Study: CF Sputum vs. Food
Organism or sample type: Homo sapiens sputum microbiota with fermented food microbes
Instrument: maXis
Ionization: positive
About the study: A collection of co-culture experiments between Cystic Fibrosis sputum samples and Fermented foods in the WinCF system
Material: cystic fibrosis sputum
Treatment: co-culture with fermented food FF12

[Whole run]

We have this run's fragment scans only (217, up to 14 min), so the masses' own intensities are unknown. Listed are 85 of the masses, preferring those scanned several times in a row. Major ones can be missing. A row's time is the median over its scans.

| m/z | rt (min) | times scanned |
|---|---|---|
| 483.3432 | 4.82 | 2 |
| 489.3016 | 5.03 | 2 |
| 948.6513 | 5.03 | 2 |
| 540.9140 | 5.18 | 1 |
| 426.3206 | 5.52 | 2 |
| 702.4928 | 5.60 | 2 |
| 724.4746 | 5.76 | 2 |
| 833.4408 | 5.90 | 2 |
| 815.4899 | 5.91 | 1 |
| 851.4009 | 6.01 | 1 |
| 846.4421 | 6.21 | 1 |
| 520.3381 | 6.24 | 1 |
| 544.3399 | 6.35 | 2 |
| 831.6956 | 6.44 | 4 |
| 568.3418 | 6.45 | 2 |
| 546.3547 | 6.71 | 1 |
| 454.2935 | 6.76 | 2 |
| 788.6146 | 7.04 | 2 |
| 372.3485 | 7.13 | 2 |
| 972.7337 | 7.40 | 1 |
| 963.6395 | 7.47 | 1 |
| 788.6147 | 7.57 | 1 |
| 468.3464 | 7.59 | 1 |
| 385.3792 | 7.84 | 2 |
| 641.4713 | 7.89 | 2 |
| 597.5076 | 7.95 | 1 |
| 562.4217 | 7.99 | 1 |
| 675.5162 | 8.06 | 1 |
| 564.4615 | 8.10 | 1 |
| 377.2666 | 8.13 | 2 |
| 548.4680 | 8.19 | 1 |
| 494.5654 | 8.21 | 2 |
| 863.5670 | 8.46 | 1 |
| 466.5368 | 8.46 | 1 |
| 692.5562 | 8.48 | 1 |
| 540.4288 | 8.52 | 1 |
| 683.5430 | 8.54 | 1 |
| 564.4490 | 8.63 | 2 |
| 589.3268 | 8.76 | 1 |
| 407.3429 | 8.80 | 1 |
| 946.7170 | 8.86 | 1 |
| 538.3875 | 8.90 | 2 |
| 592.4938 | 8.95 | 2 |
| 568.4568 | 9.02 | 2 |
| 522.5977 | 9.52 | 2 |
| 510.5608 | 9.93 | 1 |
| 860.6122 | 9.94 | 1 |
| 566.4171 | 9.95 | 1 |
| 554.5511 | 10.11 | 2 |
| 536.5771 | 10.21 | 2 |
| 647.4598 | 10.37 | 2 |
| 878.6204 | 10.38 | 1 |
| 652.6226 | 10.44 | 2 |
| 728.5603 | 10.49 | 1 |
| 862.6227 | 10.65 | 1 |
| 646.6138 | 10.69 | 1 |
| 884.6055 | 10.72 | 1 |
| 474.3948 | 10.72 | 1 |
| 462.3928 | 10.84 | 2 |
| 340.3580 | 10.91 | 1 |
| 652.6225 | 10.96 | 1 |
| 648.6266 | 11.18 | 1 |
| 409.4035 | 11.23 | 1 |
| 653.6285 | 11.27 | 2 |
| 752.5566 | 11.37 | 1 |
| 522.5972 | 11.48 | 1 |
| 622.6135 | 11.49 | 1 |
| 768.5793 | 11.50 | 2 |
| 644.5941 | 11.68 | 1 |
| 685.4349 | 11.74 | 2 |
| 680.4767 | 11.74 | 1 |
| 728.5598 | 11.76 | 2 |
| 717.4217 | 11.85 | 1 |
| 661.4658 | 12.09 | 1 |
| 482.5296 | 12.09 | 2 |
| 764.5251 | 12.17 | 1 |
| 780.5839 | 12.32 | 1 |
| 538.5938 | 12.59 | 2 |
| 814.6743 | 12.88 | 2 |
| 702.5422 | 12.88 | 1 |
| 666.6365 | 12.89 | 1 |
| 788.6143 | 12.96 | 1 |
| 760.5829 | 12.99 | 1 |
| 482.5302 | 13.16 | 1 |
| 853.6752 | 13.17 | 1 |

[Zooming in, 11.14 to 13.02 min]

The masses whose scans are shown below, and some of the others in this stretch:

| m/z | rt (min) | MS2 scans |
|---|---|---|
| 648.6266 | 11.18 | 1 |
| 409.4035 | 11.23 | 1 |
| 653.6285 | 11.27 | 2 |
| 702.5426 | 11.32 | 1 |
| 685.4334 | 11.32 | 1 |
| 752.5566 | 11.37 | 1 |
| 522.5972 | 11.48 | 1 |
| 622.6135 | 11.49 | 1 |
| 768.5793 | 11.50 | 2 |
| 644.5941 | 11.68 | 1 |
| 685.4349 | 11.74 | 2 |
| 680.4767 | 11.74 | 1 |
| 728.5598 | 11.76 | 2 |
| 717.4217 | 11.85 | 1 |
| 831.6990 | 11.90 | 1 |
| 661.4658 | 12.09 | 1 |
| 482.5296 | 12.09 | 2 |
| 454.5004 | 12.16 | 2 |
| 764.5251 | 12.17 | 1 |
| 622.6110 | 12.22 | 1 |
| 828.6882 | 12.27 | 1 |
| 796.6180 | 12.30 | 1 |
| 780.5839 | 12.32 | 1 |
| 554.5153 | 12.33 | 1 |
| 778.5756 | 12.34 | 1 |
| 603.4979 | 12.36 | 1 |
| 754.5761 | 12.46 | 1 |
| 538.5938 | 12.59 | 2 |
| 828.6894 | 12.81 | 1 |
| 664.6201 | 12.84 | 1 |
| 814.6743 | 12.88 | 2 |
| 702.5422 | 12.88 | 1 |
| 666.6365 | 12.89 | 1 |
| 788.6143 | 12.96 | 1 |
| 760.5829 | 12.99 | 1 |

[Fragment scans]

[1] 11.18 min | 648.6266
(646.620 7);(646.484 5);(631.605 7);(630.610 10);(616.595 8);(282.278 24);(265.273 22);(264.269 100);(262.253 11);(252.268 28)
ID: Lipid: Cer 18:1;O2/24:1 (C42H81NO3, [M+H]+).
Assigned peaks:
m/z 631.605 C42H79O3+
m/z 264.269 C18H34N+
m/z 262.253 C18H32N+
m/z 252.268 C17H34N+

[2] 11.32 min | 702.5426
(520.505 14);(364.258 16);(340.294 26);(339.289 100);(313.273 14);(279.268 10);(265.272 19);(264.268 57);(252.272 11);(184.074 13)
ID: Ion formula C39H77NO7P+; adduct and structure open.
Assigned peaks:
m/z 339.289 C21H39O3+
m/z 313.273 C19H37O3+
m/z 279.268 C19H35O+
m/z 264.268 C18H34N+

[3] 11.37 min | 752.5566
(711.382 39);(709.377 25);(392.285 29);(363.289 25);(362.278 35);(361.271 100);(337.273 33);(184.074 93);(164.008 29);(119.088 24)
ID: Level 4: C43H79NO7P+.
Assigned peaks:
m/z 363.289 C23H39O3+
m/z 337.273 C21H37O3+

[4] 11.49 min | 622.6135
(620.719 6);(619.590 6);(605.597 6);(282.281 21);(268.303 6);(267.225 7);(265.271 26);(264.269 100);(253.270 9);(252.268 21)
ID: Level 3: Cer 18:1;O2/22:0 | C40H79NO3 | [M+H]+.
Assigned peaks:
m/z 282.281 C18H36NO+
m/z 264.269 C18H34N+
m/z 252.268 C17H34N+

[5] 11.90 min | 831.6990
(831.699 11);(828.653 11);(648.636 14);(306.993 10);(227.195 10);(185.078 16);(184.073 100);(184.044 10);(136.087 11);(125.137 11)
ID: A weak lead: SM 42:1;O3, C47H95N2O7P, [M+H]+. This scan alone may not settle the call.

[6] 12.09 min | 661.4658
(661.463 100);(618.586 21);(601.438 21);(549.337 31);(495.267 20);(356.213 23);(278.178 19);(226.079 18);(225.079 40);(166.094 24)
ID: Tentative composition C37H66NaO8+. This ion alone may not settle the call.

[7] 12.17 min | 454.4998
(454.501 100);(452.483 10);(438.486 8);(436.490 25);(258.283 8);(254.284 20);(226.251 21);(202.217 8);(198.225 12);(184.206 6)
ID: Tentative composition C30H64NO+. This scan alone may not settle the call.

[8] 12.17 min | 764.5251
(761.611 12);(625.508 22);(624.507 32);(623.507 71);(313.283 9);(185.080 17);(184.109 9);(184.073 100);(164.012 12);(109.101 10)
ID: Tentative composition C43H75NO8P+. Class: Glycerophospholipids.
Assigned peaks:
m/z 623.507 C41H67O4+
m/z 184.109 C6H19NO3P+
m/z 164.012 C4H7NO4P+
m/z 109.101 C8H13+

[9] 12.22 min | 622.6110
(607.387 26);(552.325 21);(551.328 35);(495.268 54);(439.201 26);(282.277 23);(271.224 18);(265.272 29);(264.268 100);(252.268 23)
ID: A weak lead: Cer 40:1;O2, C40H79NO3, [M+H]+. Some main peaks are unassigned, so the spectrum may be mixed.

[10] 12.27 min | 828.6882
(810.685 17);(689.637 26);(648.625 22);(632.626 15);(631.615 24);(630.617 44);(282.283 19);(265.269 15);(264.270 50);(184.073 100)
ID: Lipid: PC O-40:2 (C48H94NO7P, [M+H]+).
Assigned peaks:
m/z 631.615 C39H84O3P+
m/z 630.617 C42H80NO2+
m/z 264.270 C18H34N+

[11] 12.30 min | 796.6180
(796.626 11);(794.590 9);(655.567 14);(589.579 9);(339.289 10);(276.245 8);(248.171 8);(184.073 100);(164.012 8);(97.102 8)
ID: Tentative composition C44H88NNaO7P+. This ion alone may not settle the call.
Assigned peaks:
m/z 796.626 precursor
m/z 97.102 C7H13+

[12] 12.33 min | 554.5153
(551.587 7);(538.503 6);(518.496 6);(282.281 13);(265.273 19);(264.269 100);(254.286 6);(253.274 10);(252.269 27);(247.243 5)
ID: C34H68NO4+; most likely C34H67NO4 as [M+H]+. No structure assigned.
Assigned peaks:
m/z 518.496 C34H64NO2+
m/z 264.269 C18H34N+
m/z 254.286 C17H36N+
m/z 252.269 C17H34N+
m/z 247.243 C18H31+

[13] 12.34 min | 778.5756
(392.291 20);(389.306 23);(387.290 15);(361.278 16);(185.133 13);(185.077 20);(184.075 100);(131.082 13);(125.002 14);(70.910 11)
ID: Tentative composition C45H81NO7P+.

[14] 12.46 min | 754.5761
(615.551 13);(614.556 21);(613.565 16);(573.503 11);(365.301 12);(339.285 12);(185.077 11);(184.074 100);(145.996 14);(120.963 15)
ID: Tentative composition C43H81NO7P+.

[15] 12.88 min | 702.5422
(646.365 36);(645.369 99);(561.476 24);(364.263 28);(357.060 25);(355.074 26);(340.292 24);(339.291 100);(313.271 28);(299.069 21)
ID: Likely the lipid PE O-34:2 (C39H76NO7P, [M+H]+).

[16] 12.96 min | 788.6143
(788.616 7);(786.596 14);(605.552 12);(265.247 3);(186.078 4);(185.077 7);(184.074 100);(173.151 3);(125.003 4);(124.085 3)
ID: Fragments are those of a phosphatidylcholine. Mass fits PC 36:1, C44H86NO8P, as [M+H]+.
Assigned peaks:
m/z 788.616 precursor
m/z 605.552 C39H73O4+

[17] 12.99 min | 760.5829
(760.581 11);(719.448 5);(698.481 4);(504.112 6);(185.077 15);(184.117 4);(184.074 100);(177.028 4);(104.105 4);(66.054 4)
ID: Lipid: PC 34:1 (C42H82NO8P, [M+H]+).

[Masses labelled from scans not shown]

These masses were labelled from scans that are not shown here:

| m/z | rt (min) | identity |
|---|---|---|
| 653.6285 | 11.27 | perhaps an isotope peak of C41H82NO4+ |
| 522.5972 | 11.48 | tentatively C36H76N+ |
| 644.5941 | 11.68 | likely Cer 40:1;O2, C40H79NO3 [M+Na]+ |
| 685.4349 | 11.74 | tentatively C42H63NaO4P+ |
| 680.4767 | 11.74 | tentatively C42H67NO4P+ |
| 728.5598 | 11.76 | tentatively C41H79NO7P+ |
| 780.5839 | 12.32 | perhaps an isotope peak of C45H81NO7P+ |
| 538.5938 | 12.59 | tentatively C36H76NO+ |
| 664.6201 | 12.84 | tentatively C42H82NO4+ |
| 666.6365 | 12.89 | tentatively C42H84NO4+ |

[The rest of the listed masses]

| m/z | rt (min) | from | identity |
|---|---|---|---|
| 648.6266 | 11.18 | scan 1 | Cer 18:1;O2/24:1, C42H81NO3 [M+H]+ |
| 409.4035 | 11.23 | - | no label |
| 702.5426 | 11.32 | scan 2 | C39H77NO7P+ |
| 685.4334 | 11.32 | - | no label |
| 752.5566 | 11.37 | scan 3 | C43H79NO7P+ |
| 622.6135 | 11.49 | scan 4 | Cer 18:1;O2/22:0, C40H79NO3 [M+H]+ |
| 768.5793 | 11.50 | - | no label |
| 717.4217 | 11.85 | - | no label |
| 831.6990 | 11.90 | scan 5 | tentatively SM 42:1;O3, C47H95N2O7P [M+H]+ |
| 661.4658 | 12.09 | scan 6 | tentatively C37H66NaO8+ |
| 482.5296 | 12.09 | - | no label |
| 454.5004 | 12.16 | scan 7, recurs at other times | tentatively C30H64NO+ (perhaps background, or a peak's tail) |
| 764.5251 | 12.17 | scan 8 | tentatively C43H75NO8P+ |
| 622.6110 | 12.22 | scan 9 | tentatively Cer 40:1;O2, C40H79NO3 [M+H]+ (the spectrum may be mixed) |
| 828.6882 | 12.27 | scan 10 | PC O-40:2, C48H94NO7P [M+H]+ |
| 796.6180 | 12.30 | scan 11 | tentatively C44H88NNaO7P+ |
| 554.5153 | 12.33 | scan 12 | probably C34H67NO4 [M+H]+ |
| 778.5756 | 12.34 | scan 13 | tentatively C45H81NO7P+ |
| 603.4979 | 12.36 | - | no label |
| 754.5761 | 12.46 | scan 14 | tentatively C43H81NO7P+ |
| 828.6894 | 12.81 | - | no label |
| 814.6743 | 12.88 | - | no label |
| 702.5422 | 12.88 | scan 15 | likely PE O-34:2, C39H76NO7P [M+H]+ |
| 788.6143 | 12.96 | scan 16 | PC 36:1, C44H86NO8P [M+H]+ |
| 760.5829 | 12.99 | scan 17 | PC 34:1, C42H82NO8P [M+H]+ |